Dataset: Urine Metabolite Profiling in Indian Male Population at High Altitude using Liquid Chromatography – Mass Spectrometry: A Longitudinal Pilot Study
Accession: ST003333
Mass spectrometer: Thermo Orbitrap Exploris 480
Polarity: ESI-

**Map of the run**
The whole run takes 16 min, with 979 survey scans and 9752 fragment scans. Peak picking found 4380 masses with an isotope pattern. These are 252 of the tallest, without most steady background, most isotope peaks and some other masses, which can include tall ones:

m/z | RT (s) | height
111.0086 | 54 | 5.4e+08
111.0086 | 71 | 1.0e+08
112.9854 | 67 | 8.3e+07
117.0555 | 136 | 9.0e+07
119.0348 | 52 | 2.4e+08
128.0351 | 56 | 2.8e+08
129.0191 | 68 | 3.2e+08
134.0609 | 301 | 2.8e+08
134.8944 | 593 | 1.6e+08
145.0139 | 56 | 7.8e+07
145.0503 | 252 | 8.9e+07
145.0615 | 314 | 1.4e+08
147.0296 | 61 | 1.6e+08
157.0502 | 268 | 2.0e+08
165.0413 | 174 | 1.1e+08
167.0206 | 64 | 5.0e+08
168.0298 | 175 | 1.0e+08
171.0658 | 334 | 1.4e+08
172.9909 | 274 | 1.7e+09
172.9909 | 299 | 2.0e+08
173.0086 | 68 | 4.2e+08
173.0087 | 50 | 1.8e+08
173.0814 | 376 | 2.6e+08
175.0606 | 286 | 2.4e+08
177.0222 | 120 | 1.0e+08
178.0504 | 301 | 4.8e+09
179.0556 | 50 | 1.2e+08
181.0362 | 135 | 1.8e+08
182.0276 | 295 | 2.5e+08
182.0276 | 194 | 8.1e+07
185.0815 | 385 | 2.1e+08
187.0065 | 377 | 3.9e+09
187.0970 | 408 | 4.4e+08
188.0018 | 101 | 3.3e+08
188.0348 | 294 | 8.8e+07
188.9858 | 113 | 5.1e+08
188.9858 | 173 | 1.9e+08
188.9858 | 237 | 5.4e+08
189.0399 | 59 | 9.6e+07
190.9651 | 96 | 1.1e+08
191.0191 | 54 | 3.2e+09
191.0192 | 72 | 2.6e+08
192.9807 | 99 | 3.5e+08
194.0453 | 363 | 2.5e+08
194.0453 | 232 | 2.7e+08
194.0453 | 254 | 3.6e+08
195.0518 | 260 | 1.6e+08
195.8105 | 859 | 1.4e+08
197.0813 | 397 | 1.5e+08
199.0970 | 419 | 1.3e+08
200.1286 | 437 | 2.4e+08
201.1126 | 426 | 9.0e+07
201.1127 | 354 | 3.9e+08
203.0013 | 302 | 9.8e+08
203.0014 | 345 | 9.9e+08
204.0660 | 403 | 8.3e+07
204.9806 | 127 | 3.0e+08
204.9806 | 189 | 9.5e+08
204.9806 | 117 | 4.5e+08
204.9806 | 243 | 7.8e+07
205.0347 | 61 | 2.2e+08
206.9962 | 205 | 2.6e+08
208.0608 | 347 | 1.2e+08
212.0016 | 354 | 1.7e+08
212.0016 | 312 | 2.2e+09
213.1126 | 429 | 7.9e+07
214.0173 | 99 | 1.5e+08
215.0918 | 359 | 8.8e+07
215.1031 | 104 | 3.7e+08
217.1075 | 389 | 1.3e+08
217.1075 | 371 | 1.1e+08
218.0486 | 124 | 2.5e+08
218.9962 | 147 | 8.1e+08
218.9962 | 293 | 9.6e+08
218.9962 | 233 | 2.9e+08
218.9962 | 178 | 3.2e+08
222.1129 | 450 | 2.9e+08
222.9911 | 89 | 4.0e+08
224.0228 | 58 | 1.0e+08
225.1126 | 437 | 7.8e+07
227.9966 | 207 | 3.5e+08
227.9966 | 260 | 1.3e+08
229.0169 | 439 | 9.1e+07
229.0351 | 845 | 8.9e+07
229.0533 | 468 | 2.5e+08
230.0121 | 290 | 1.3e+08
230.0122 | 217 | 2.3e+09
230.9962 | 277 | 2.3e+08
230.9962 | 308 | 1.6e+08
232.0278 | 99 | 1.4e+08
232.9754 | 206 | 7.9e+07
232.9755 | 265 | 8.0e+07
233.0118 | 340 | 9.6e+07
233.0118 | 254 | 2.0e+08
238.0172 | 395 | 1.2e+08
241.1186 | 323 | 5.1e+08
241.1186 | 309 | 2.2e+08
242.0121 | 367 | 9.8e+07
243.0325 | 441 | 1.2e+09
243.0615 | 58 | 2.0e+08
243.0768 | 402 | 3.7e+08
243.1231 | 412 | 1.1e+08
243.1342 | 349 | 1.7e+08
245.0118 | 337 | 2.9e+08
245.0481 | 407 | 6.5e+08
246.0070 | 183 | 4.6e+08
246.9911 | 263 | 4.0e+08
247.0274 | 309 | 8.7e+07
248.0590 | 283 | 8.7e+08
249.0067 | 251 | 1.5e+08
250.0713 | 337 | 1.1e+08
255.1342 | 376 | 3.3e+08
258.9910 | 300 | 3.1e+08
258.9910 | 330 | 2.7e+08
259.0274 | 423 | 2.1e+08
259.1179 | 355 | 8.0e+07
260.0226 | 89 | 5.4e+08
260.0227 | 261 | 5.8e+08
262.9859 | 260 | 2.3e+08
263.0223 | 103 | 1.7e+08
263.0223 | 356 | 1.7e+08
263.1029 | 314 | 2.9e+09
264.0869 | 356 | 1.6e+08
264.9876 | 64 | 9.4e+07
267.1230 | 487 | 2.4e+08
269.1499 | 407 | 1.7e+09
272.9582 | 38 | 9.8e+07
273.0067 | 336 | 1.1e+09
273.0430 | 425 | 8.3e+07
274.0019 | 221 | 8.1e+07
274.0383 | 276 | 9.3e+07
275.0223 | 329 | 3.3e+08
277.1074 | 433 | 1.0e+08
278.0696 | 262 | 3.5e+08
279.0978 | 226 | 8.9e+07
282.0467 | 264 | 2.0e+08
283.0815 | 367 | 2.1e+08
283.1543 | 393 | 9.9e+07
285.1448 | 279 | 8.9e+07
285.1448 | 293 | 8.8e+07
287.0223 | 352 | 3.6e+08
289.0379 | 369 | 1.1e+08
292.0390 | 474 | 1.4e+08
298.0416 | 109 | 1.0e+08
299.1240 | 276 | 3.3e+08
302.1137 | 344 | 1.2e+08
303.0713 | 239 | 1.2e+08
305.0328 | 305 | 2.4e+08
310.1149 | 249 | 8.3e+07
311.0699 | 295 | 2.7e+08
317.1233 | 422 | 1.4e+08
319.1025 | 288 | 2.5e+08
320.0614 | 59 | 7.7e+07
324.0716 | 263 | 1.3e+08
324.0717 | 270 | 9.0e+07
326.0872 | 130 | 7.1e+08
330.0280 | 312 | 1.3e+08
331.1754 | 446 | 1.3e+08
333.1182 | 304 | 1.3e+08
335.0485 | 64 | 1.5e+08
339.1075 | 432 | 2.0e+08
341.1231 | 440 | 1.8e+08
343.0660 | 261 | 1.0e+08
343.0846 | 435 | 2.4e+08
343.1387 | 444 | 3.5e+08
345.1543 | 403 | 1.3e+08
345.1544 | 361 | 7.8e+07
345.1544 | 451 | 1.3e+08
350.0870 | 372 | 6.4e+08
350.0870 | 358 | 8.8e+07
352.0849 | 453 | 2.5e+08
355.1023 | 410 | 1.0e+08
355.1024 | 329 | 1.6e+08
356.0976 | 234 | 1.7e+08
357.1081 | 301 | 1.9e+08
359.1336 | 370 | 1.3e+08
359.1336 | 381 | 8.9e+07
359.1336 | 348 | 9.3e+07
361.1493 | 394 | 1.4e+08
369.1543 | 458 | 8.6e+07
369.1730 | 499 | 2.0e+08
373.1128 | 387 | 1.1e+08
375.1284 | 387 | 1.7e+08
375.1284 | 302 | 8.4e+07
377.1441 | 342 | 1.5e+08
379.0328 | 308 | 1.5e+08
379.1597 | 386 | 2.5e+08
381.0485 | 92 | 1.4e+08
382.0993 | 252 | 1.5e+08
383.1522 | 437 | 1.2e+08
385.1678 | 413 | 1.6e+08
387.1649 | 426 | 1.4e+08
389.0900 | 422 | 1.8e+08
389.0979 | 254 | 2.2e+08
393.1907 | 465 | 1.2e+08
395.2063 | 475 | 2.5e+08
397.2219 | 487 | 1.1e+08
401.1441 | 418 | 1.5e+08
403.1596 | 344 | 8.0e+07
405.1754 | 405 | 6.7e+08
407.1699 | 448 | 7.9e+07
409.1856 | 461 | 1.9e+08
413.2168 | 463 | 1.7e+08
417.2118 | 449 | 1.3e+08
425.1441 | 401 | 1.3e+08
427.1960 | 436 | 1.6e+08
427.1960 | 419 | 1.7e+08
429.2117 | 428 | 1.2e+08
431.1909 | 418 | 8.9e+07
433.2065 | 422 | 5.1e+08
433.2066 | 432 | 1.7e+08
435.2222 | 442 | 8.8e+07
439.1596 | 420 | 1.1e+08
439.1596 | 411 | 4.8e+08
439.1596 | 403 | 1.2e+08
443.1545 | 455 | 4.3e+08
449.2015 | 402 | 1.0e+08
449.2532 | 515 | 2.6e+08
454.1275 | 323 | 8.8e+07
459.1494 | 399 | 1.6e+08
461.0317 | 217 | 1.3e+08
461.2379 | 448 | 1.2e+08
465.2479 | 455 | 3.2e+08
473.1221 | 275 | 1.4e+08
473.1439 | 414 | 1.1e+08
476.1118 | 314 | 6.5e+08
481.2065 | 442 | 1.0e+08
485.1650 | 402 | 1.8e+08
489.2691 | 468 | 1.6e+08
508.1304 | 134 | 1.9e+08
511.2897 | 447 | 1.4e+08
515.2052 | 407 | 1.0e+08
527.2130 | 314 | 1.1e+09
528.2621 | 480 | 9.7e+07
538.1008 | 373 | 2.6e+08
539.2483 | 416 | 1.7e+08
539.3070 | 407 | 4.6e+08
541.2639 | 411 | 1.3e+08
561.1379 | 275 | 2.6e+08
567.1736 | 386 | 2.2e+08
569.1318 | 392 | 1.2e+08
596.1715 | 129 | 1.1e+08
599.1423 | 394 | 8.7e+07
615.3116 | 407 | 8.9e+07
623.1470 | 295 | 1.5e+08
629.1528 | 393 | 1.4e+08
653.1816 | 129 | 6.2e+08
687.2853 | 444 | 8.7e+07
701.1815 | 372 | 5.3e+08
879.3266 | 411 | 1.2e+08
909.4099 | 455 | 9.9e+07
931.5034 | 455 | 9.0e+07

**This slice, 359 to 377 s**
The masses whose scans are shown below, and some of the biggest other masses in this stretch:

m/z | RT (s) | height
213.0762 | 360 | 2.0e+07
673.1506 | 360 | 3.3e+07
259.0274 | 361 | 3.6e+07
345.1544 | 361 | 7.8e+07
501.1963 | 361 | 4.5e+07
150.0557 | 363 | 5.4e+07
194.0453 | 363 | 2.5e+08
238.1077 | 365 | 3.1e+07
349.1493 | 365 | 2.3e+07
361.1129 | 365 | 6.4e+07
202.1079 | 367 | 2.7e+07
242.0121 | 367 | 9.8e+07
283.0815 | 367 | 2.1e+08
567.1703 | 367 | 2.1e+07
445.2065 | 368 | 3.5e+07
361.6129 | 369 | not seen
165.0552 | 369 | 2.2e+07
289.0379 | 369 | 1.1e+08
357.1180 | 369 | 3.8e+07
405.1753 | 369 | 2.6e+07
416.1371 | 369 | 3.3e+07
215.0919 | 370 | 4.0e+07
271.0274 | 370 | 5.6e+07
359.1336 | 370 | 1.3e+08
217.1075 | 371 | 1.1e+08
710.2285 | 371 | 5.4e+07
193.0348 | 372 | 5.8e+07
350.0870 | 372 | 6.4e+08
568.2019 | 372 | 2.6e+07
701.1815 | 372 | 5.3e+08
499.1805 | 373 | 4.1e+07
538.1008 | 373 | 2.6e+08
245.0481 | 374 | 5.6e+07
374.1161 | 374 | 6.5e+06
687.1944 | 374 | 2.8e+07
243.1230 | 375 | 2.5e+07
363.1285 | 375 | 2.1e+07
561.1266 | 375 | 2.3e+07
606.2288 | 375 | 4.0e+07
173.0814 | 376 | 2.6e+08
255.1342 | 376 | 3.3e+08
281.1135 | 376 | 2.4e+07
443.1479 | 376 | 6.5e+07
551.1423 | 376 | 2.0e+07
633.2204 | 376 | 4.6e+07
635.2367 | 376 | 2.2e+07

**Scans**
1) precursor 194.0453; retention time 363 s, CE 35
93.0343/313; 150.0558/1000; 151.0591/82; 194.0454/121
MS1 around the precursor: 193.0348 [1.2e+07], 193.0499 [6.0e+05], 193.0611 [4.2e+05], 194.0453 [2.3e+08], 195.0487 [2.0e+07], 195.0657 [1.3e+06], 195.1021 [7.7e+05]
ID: Tentatively Salicyluric acid, O=C(O)CNC(=O)c1ccccc1O or a related isomer (C9H9NO4, [M-H]-). Likely class: Carboxylic acids and derivatives.
Candidates for C9H9NO4 [M-H]-, with the chance of each: Salicyluric acid, O=C(O)CNC(=O)c1ccccc1O 35% | 4-Hydroxyhippuric acid, O=C(O)CNC(=O)c1ccc(O)cc1 5% | something else 60%
Fragment ions: 194.0454 = C9H8NO4- (precursor) | 150.0558 = C8H8NO2- loss of CO2 | 93.0343 = C6H5O-

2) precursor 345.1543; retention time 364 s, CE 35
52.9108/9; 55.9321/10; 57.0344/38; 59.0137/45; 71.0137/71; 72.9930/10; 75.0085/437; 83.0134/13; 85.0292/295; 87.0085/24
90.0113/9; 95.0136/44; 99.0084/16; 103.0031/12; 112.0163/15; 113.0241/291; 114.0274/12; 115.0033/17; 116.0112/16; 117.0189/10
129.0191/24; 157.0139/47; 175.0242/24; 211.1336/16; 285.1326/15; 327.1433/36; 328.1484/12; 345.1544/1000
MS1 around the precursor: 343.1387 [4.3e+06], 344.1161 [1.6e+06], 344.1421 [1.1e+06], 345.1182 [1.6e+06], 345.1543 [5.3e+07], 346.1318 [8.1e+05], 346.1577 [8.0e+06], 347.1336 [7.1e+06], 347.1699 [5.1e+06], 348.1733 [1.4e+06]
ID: Likely formula C16H26O8 ([M-H]-, ion C16H25O8-).
Fragment ions: 345.1544 = C16H25O8- (precursor) | 327.1433 = C16H23O7- loss of H2O | 175.0242 = C6H7O6- | 157.0139 = C6H5O5- | 129.0191 = C5H5O4- | 113.0241 = C5H5O3- | 95.0136 = C5H3O2- | 87.0085 = C3H3O3- | 85.0292 = C4H5O2- | 75.0085 = C2H3O3- | 71.0137 = C3H3O2- | 59.0137 = C2H3O2- | 57.0344 = C3H5O-

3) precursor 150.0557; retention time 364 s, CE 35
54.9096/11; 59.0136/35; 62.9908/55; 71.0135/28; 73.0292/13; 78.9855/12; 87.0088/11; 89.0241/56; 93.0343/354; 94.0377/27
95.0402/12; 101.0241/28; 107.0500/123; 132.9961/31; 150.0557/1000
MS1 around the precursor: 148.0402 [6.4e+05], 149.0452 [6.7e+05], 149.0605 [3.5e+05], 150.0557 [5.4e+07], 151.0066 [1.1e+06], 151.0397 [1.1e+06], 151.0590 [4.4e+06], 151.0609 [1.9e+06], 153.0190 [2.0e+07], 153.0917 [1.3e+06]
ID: Comes out with scan 1, which has this ion among its fragments, so it may be a piece formed before the scan. Going by this scan only: Likely formula C8H9NO2 ([M-H]-, ion C8H8NO2-).
Candidates for C8H9NO2 [M-H]-, with the chance of each: Mandelamide, NC(=O)C(O)c1ccccc1 18% | 4-Hydroxyphenylacetamide, NC(=O)Cc1ccc(O)cc1 8% | something else 74%
Fragment ions: 150.0557 = C8H8NO2- (precursor) | 107.0500 = C7H7O- loss of HNCO | 93.0343 = C6H5O- loss of C2H3NO | 71.0135 = C3H3O2- loss of C5H5N | 59.0136 = C2H3O2- loss of C6H5N

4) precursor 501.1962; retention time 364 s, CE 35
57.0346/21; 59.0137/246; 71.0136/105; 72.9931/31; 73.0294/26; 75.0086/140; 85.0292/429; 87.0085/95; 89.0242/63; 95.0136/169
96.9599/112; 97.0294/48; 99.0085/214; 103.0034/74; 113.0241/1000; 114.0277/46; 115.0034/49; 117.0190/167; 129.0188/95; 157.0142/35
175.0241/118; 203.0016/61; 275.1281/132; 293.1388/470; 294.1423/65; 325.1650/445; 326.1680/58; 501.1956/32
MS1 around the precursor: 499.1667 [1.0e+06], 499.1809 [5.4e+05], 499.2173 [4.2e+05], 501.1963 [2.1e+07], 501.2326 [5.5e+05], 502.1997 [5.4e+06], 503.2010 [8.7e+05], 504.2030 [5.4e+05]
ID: Likely formula C23H34O12 ([M-H]-, ion C23H33O12-).
Fragment ions: 501.1956 = C23H33O12- (precursor) | 325.1650 = C17H25O6- | 293.1388 = C16H21O5- | 275.1281 = C16H19O4- | 175.0241 = C6H7O6- | 129.0188 = C5H5O4- | 117.0190 = C4H5O4- | 115.0034 = C4H3O4- | 113.0241 = C5H5O3- | 103.0034 = C3H3O4- | 99.0085 = C4H3O3- | 97.0294 = C5H5O2- | 95.0136 = C5H3O2- | 89.0242 = C3H5O3- | 87.0085 = C3H3O3- | 85.0292 = C4H5O2- | 75.0086 = C2H3O3- | 71.0136 = C3H3O2- | 59.0137 = C2H3O2-

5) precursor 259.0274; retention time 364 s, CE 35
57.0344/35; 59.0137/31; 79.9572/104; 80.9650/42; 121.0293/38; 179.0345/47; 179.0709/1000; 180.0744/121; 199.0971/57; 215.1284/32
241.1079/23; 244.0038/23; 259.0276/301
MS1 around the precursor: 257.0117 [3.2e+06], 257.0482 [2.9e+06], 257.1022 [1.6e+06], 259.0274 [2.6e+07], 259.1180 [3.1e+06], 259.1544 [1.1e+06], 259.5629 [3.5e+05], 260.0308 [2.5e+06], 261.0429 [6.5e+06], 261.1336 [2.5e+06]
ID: Likely formula C10H12O6S ([M-H]-, ion C10H11O6S-). Likely class: Organic sulfuric acids and derivatives.
Candidates for C10H12O6S [M-H]-, with the chance of each: CC(=O)CCc1ccc(O)c(OS(=O)(=O)O)c1 (in silico) 13% | CC(=O)CCc1ccc(OS(=O)(=O)O)c(O)c1 (in silico) 10% | something else 77%
Fragment ions: 259.0276 = C10H11O6S- (precursor) | 179.0709 = C10H11O3- loss of SO3 | 179.0345 = C9H7O4- loss of CH4O2S | 80.9650 = HO3S-

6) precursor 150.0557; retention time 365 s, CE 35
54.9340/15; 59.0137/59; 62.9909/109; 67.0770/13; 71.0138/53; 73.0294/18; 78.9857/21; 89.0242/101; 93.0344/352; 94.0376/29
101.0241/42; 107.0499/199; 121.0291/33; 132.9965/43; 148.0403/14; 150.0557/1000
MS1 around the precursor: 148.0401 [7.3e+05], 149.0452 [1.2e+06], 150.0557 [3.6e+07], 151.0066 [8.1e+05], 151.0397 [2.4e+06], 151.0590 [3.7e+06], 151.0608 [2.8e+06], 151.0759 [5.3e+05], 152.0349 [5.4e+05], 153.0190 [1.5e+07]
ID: Comes out with scan 1, which has this ion among its fragments, so it may be a piece broken off in the ion source. From this scan alone: Likely formula C8H9NO2 ([M-H]-, ion C8H8NO2-).
Candidates for C8H9NO2 [M-H]-, with the chance of each: Mandelamide, NC(=O)C(O)c1ccccc1 18% | 4-Hydroxyphenylacetamide, NC(=O)Cc1ccc(O)cc1 8% | something else 74%
Fragment ions: 150.0557 = C8H8NO2- (precursor) | 121.0291 = C7H5O2- loss of CH3N | 107.0499 = C7H7O- loss of HNCO | 93.0344 = C6H5O- loss of C2H3NO | 73.0294 = C3H5O2- loss of C5H3N | 71.0138 = C3H3O2- loss of C5H5N | 59.0137 = C2H3O2- loss of C6H5N

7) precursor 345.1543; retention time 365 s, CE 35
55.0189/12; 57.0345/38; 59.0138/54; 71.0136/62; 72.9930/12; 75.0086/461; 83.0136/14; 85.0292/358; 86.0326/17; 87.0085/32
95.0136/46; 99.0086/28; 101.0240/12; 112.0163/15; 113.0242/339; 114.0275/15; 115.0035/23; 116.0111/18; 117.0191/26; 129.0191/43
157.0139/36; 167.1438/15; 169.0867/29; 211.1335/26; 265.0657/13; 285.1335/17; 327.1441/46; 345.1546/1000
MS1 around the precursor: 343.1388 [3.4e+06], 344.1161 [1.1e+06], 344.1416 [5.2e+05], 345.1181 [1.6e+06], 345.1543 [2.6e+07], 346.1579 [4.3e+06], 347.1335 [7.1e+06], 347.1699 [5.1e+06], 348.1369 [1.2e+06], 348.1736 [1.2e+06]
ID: Likely formula C16H26O8 ([M-H]-, ion C16H25O8-).
Fragment ions: 345.1546 = C16H25O8- (precursor) | 327.1441 = C16H23O7- loss of H2O | 211.1335 = C12H19O3- | 169.0867 = C9H13O3- | 157.0139 = C6H5O5- | 129.0191 = C5H5O4- | 117.0191 = C4H5O4- | 115.0035 = C4H3O4- | 113.0242 = C5H5O3- | 99.0086 = C4H3O3- | 95.0136 = C5H3O2- | 87.0085 = C3H3O3- | 85.0292 = C4H5O2- | 75.0086 = C2H3O3- | 71.0136 = C3H3O2- | 59.0138 = C2H3O2- | 57.0345 = C3H5O-

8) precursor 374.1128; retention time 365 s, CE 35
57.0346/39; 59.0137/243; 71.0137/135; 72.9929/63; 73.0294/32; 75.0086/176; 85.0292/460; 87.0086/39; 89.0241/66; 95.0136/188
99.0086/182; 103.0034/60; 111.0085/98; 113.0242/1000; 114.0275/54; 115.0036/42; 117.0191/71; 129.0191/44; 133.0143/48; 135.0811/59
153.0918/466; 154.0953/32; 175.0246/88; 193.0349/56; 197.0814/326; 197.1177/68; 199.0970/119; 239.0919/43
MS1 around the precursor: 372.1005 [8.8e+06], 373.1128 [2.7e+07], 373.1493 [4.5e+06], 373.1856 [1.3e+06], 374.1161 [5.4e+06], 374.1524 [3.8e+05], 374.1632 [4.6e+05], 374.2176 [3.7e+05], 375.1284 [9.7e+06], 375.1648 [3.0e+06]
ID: Formula candidates: C12H26NO8P2-, score 0.51. If C12H26NO8P2-: peaks explained: 199.0970 C10H15O4-, 197.1177 C11H17O3-, 197.0814 C10H13O4-, 153.0918 C9H13O2-, 135.0811 C9H11O-, 133.0143 C4H5O5-, 129.0191 C5H5O4-, 117.0191 C4H5O4-, 115.0036 C4H3O4-, 113.0242 C5H5O3-, 111.0085 C5H3O3-, 103.0034 C3H3O4-, 99.0086 C4H3O3-, 95.0136 C5H3O2-, 89.0241 C3H5O3-, 85.0292 C4H5O2-, 75.0086 C2H3O3-, 72.9929 C2HO3-, 71.0137 C3H3O2-, 59.0137 C2H3O2-.

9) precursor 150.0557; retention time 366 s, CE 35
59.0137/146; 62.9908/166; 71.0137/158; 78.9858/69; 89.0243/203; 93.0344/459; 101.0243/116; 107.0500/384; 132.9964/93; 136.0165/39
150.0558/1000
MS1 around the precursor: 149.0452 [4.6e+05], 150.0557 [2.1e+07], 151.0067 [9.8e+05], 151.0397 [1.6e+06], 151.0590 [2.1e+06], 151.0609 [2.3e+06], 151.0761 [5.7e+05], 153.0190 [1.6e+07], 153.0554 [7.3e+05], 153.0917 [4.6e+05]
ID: Appears at about the same time as scan 1, whose fragments include this mass, so it may be a piece formed before the scan. Going by this scan only: Likely formula C8H9NO2 ([M-H]-, ion C8H8NO2-).
Candidates for C8H9NO2 [M-H]-, with the chance of each: Mandelamide, NC(=O)C(O)c1ccccc1 18% | 4-Hydroxyphenylacetamide, NC(=O)Cc1ccc(O)cc1 8% | something else 74%
Fragment ions: 150.0558 = C8H8NO2- (precursor) | 107.0500 = C7H7O- loss of HNCO | 93.0344 = C6H5O- loss of C2H3NO | 71.0137 = C3H3O2- loss of C5H5N | 59.0137 = C2H3O2- loss of C6H5N

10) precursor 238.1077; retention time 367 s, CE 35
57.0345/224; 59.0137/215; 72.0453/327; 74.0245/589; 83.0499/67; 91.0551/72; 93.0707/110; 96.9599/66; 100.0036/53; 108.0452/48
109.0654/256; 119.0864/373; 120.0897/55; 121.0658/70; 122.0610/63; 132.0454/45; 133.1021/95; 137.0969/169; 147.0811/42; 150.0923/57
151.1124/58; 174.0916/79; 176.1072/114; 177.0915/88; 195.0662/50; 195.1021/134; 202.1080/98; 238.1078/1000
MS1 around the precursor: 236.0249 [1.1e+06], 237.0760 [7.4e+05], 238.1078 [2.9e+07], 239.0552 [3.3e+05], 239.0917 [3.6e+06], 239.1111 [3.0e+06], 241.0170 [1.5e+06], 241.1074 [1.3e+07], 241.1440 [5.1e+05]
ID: Tentatively the lipid FA 10:3;O amide of glycine (C12H17NO4, [M-H]-).
Fragment ions: 238.1078 = C12H16NO4- (precursor) | 195.1021 = C11H15O3- loss of HNCO | 195.0662 = C10H11O4- loss of C2H5N | 177.0915 = C11H13O2- loss of CH3NO2 | 176.1072 = C11H14NO- loss of CH2O3 | 174.0916 = C11H12NO- loss of CH2O2 + H2O | 151.1124 = C10H15O- loss of C2HNO3 | 150.0923 = C9H12NO- loss of C3H4O3 | 147.0811 = C10H11O- loss of C2H5NO3 | 137.0969 = C9H13O- | 133.1021 = C10H13- | 132.0454 = C8H6NO- | 122.0610 = C7H8NO- | 121.0658 = C8H9O- | 119.0864 = C9H11- | 109.0654 = C7H9O- | 108.0452 = C6H6NO- | 100.0036 = C3H2NO3- | 93.0707 = C7H9- | 91.0551 = C7H7- | 83.0499 = C5H7O- | 74.0245 = C2H4NO2- | 72.0453 = C3H6NO- | 59.0137 = C2H3O2- | 57.0345 = C3H5O-

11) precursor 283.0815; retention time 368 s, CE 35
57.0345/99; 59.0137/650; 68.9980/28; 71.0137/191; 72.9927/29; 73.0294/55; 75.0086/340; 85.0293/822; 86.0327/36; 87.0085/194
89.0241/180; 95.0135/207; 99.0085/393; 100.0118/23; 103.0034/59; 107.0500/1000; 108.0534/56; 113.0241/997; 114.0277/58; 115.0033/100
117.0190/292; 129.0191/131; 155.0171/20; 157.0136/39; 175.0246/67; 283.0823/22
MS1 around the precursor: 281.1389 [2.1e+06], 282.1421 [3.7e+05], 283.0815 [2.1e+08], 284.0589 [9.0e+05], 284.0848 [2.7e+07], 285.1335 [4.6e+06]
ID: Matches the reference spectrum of P-cresol glucuronide. Formula C13H16O7, ion [M-H]-, structure Cc1ccc(OC2OC(C(=O)O)C(O)C(O)C2O)cc1. No standard was run, so an isomer is possible.
Fragment ions: 283.0823 = C13H15O7- (precursor) | 175.0246 = C6H7O6- | 157.0136 = C6H5O5- | 129.0191 = C5H5O4- | 117.0190 = C4H5O4- | 115.0033 = C4H3O4- | 113.0241 = C5H5O3- | 107.0500 = C7H7O- | 103.0034 = C3H3O4- | 99.0085 = C4H3O3- | 95.0135 = C5H3O2- | 89.0241 = C3H5O3- | 87.0085 = C3H3O3- | 85.0293 = C4H5O2- | 75.0086 = C2H3O3- | 73.0294 = C3H5O2- | 72.9927 = C2HO3- | 71.0137 = C3H3O2- | 68.9980 = C3HO2- | 59.0137 = C2H3O2- | 57.0345 = C3H5O-

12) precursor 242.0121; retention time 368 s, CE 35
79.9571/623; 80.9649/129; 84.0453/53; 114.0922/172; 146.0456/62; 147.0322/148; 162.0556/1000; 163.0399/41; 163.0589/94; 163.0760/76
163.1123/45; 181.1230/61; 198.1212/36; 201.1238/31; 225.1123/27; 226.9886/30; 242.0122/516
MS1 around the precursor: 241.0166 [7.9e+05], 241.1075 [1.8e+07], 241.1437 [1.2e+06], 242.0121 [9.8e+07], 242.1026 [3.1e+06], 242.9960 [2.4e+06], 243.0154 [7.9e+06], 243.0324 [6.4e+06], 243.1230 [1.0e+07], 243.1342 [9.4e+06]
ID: Likely formula C9H9NO5S ([M-H]-, ion C9H8NO5S-). Likely class: Organic sulfuric acids and derivatives.
Candidates for C9H9NO5S [M-H]-, with the chance of each: (6-methoxy-1H-indol-5-yl) hydrogen sulfate, COc1cc2[nH]ccc2cc1OS(=O)(=O)O 19% | Cn1ccc2cc(OS(=O)(=O)O)c(O)cc21 (in silico) 7% | something else 74%
Fragment ions: 242.0122 = C9H8NO5S- (precursor) | 163.0399 = C9H7O3- loss of HNO2S | 162.0556 = C9H8NO2- loss of SO3 | 147.0322 = C8H5NO2-• | 80.9649 = HO3S-

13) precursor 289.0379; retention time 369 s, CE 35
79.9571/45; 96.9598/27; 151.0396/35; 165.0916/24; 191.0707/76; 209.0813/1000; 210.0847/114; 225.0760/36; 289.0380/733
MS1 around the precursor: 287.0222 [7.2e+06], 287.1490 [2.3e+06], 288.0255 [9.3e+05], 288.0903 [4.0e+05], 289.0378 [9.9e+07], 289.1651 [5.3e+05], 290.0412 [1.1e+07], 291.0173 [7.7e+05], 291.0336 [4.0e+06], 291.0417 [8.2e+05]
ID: The ion is C11H13O7S-.
Fragment ions: 289.0380 = C11H13O7S- (precursor) | 209.0813 = C11H13O4- loss of SO3 | 191.0707 = C11H11O3- loss of H2O4S

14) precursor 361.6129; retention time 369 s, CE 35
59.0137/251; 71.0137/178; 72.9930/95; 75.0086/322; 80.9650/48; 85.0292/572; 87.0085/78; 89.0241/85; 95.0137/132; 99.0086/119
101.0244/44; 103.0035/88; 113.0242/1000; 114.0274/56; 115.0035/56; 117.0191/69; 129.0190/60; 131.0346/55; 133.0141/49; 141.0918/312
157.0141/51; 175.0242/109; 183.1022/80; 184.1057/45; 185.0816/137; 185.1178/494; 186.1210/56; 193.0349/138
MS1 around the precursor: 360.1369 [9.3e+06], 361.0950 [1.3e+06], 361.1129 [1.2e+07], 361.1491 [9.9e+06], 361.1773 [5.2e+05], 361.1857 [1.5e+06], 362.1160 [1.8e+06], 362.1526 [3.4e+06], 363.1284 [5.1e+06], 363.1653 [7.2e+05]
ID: By mass alone: 157.0141 C6H5O5-, 141.0918 C8H13O2-, 131.0346 C5H7O4-, 129.0190 C5H5O4-, 117.0191 C4H5O4-, 115.0035 C4H3O4-, 113.0242 C5H5O3-, 103.0035 C3H3O4-, 99.0086 C4H3O3-, 95.0137 C5H3O2-, 89.0241 C3H5O3-, 87.0085 C3H3O3-, 85.0292 C4H5O2-, 75.0086 C2H3O3-, 72.9930 C2HO3-, 71.0137 C3H3O2-, 59.0137 C2H3O2-. Commonly read as 113.0242 (hexuronic acid or hexose fragment), though other structures fit.

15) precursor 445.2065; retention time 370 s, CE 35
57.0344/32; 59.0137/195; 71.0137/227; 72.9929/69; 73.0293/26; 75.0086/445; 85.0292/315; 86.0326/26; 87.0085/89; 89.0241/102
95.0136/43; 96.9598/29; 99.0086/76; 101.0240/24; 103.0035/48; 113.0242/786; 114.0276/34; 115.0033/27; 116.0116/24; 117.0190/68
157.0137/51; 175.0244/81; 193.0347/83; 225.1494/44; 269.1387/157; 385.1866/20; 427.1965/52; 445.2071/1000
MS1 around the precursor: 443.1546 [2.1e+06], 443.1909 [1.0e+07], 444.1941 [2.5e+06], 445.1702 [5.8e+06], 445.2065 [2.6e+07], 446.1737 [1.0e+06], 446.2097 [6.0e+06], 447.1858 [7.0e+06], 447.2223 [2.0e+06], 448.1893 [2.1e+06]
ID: Likely formula C21H34O10 ([M-H]-, ion C21H33O10-).
Fragment ions: 445.2071 = C21H33O10- (precursor) | 427.1965 = C21H31O9- loss of H2O | 269.1387 = C14H21O5- | 225.1494 = C13H21O3- | 193.0347 = C6H9O7- | 175.0244 = C6H7O6- | 157.0137 = C6H5O5- | 117.0190 = C4H5O4- | 113.0242 = C5H5O3- | 103.0035 = C3H3O4- | 99.0086 = C4H3O3- | 95.0136 = C5H3O2- | 89.0241 = C3H5O3- | 87.0085 = C3H3O3- | 85.0292 = C4H5O2- | 75.0086 = C2H3O3- | 72.9929 = C2HO3- | 71.0137 = C3H3O2- | 59.0137 = C2H3O2- | 57.0344 = C3H5O-

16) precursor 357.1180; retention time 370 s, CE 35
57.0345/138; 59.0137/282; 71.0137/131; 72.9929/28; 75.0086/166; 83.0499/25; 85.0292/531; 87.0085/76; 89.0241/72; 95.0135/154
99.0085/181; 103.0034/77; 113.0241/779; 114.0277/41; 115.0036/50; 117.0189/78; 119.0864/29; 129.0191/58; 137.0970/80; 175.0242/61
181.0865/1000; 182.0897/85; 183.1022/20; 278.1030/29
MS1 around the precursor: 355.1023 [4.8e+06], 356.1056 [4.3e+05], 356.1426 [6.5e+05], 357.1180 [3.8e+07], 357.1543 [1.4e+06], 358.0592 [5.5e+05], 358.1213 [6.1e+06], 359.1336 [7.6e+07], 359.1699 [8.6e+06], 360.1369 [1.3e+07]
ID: Likely formula C16H22O9 ([M-H]-, ion C16H21O9-).
Fragment ions: 181.0865 = C10H13O3- | 175.0242 = C6H7O6- | 137.0970 = C9H13O- | 129.0191 = C5H5O4- | 117.0189 = C4H5O4- | 115.0036 = C4H3O4- | 113.0241 = C5H5O3- | 103.0034 = C3H3O4- | 99.0085 = C4H3O3- | 95.0135 = C5H3O2- | 89.0241 = C3H5O3- | 87.0085 = C3H3O3- | 85.0292 = C4H5O2- | 75.0086 = C2H3O3- | 71.0137 = C3H3O2- | 59.0137 = C2H3O2- | 57.0345 = C3H5O-

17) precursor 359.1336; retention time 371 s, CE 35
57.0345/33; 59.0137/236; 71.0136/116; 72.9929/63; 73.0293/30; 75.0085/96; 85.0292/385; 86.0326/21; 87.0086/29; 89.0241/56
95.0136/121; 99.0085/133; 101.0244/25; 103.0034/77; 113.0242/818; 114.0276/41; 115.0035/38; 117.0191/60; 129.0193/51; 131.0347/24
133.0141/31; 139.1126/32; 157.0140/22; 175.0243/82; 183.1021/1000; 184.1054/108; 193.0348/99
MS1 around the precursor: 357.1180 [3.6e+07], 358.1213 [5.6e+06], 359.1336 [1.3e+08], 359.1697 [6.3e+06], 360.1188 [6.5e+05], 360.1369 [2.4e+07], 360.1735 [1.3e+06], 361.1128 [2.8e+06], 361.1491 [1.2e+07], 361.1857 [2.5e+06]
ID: Likely formula C16H24O9 ([M-H]-, ion C16H23O9-).
Candidates for C16H24O9 [M-H]-, with the chance of each: CC(=CC1C(C(=O)OC2OC(C(=O)O)C(O)C(O)C2O)C1(C)C)CO 12% | something else 88%
Fragment ions: 193.0348 = C6H9O7- | 183.1021 = C10H15O3- | 175.0243 = C6H7O6- | 129.0193 = C5H5O4- | 117.0191 = C4H5O4- | 113.0242 = C5H5O3- | 103.0034 = C3H3O4- | 99.0085 = C4H3O3- | 95.0136 = C5H3O2- | 89.0241 = C3H5O3- | 85.0292 = C4H5O2- | 75.0085 = C2H3O3- | 72.9929 = C2HO3- | 71.0136 = C3H3O2- | 59.0137 = C2H3O2-

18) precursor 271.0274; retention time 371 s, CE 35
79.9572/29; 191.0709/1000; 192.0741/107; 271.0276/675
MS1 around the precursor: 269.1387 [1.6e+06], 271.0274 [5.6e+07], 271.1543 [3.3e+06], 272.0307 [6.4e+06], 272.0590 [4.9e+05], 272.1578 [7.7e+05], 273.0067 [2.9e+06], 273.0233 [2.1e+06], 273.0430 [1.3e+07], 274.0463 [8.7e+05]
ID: Likely formula C11H12O6S ([M-H]-, ion C11H11O6S-).
Candidates for C11H12O6S [M-H]-, with the chance of each: 5-(4'-Hydroxyphenyl)-gamma-valerolactone 4'-sulfate, O=C1CCC(Cc2ccc(OS(=O)(=O)O)cc2)O1 15% | 5-(Hydroxyphenyl)-gamma-valerolactone-O-sulphate, O=C1CCC(Cc2cccc(OS(=O)(=O)O)c2)O1 3% | something else 82%
Fragment ions: 271.0276 = C11H11O6S- (precursor) | 191.0709 = C11H11O3- loss of SO3

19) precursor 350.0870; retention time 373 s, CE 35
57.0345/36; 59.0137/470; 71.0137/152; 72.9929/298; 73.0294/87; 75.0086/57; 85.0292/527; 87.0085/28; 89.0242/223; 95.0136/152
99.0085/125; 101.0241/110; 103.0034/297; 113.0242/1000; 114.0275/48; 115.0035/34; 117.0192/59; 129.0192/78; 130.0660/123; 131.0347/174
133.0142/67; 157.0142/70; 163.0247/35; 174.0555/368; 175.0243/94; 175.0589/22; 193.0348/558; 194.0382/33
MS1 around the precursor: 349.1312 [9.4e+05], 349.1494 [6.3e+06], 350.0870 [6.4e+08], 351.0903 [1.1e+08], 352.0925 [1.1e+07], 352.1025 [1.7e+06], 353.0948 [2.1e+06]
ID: Likely formula C16H17NO8 ([M-H]-, ion C16H16NO8-).
Candidates for C16H17NO8 [M-H]-, with the chance of each: Indolylacetylglucuronide, O=C(Cc1c[nH]c2ccccc12)OC1OC(C(=O)O)C(O)C(O)C1O 14% | something else 86%
Fragment ions: 193.0348 = C6H9O7- | 175.0243 = C6H7O6- | 174.0555 = C10H8NO2- | 157.0142 = C6H5O5- | 133.0142 = C4H5O5- | 131.0347 = C5H7O4- | 130.0660 = C9H8N- | 129.0192 = C5H5O4- | 117.0192 = C4H5O4- | 113.0242 = C5H5O3- | 103.0034 = C3H3O4- | 101.0241 = C4H5O3- | 99.0085 = C4H3O3- | 95.0136 = C5H3O2- | 89.0242 = C3H5O3- | 85.0292 = C4H5O2- | 75.0086 = C2H3O3- | 73.0294 = C3H5O2- | 72.9929 = C2HO3- | 71.0137 = C3H3O2- | 59.0137 = C2H3O2-

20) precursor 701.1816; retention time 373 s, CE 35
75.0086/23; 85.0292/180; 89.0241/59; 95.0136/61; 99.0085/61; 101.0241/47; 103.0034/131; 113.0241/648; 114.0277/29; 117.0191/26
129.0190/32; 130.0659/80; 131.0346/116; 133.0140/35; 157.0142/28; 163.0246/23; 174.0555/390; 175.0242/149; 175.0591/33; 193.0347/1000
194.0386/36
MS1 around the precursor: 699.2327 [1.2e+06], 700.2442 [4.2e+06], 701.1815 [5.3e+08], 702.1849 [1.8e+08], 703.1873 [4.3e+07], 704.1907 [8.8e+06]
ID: Elutes with scan 19, and the two masses fit one molecule, C16H17NO8, as [M-H]- there and [2M-H]- here. The ion is then C32H33N2O16-.
Candidates for C16H17NO8 [2M-H]-, with the chance of each: Indolylacetylglucuronide, O=C(Cc1c[nH]c2ccccc12)OC1OC(C(=O)O)C(O)C(O)C1O 19% | O=C(O)C1OC(OC2C(=NO)C=Cc3ccccc32)C(O)C(O)C1O 8% | O=C(Cc1cc2ccccc2[nH]1)OC1OC(C(=O)O)C(O)C(O)C1O (in silico) 4% | something else 69%
Fragment ions: 193.0347 = C6H9O7- | 175.0242 = C6H7O6- | 174.0555 = C10H8NO2- | 131.0346 = C5H7O4- | 130.0659 = C9H8N- | 113.0241 = C5H5O3- | 103.0034 = C3H3O4- | 101.0241 = C4H5O3- | 99.0085 = C4H3O3- | 95.0136 = C5H3O2- | 89.0241 = C3H5O3- | 85.0292 = C4H5O2-

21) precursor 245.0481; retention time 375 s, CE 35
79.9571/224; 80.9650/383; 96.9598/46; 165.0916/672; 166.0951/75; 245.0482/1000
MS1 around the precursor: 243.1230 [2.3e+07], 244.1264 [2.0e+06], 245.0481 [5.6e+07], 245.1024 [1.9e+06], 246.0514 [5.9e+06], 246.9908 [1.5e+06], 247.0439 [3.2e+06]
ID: Likely formula C10H14O5S ([M-H]-, ion C10H13O5S-).
Candidates for C10H14O5S [M-H]-, with the chance of each: (3-tert-butyl-4-hydroxyphenyl) hydrogen sulfate, CC(C)(C)c1cc(OS(=O)(=O)O)ccc1O 41% | (2-tert-butyl-4-hydroxyphenyl) hydrogen sulfate, CC(C)(C)c1cc(O)ccc1OS(=O)(=O)O (in silico) 6% | something else 53%
Fragment ions: 245.0482 = C10H13O5S- (precursor) | 165.0916 = C10H13O2- loss of SO3 | 96.9598 = HO4S- | 80.9650 = HO3S-

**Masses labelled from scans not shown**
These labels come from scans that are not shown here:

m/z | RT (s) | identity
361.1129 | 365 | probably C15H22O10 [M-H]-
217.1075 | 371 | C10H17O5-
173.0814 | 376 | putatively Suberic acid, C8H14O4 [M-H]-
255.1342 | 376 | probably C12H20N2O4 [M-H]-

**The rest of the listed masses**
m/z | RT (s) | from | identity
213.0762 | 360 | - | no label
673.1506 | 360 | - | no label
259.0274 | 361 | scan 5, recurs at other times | probably C10H12O6S [M-H]- (perhaps background, or a peak's tail)
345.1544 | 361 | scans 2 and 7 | probably C16H26O8 [M-H]-
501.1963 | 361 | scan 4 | probably C23H34O12 [M-H]-
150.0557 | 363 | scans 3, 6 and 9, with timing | C8H8NO2-, probably an in-source fragment of the molecule that gives 194.0453 (tentatively Salicyluric acid or an isomer)
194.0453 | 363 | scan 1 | tentatively Salicyluric acid or an isomer, C9H9NO4 [M-H]-
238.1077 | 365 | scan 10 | tentatively FA 10:3;O amide of glycine, C12H17NO4 [M-H]-
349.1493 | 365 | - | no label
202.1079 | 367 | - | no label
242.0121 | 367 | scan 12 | probably C9H9NO5S [M-H]-
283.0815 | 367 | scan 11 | putatively P-cresol glucuronide or an isomer, C13H16O7 [M-H]-
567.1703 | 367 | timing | probably [2M-H]- of the molecule that gives 283.0815 (putatively P-cresol glucuronide or an isomer)
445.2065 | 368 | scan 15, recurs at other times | probably C21H34O10 [M-H]- (perhaps background, or a peak's tail)
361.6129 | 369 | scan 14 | no label
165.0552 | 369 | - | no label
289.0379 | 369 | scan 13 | C11H13O7S-
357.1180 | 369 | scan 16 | probably C16H22O9 [M-H]-
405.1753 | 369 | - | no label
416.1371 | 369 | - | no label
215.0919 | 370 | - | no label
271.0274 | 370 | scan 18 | probably C11H12O6S [M-H]-
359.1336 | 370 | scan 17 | probably C16H24O9 [M-H]-
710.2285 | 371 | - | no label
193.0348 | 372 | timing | probably an in-source fragment of the molecule that gives 350.0870 (C16H17NO8)
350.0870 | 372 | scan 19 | probably C16H17NO8 [M-H]-
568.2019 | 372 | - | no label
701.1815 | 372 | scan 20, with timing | probably [2M-H]- of the molecule that gives 350.0870 (C16H17NO8)
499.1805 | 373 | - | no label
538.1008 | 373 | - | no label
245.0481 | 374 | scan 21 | probably C10H14O5S [M-H]-
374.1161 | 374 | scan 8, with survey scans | probably an isotope peak of 373.1128
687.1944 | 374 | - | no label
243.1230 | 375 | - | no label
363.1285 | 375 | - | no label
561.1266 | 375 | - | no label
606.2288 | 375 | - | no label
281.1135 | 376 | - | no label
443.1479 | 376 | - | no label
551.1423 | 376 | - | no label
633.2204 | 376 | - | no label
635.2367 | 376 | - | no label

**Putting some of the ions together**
- At 363 s, 2 masses probably come from one molecule, tentatively Salicyluric acid or an isomer (C9H9NO4): 194.0453 [M-H]- and 150.0557 fragment.
- At 367 s, 2 masses probably come from one molecule, putatively P-cresol glucuronide or an isomer (C13H16O7): 283.0815 [M-H]- and 567.1703 [2M-H]-.
- At 372 s, 3 masses probably come from one molecule, C16H17NO8: 350.0870 [M-H]-, 701.1815 [2M-H]- and 193.0348 fragment.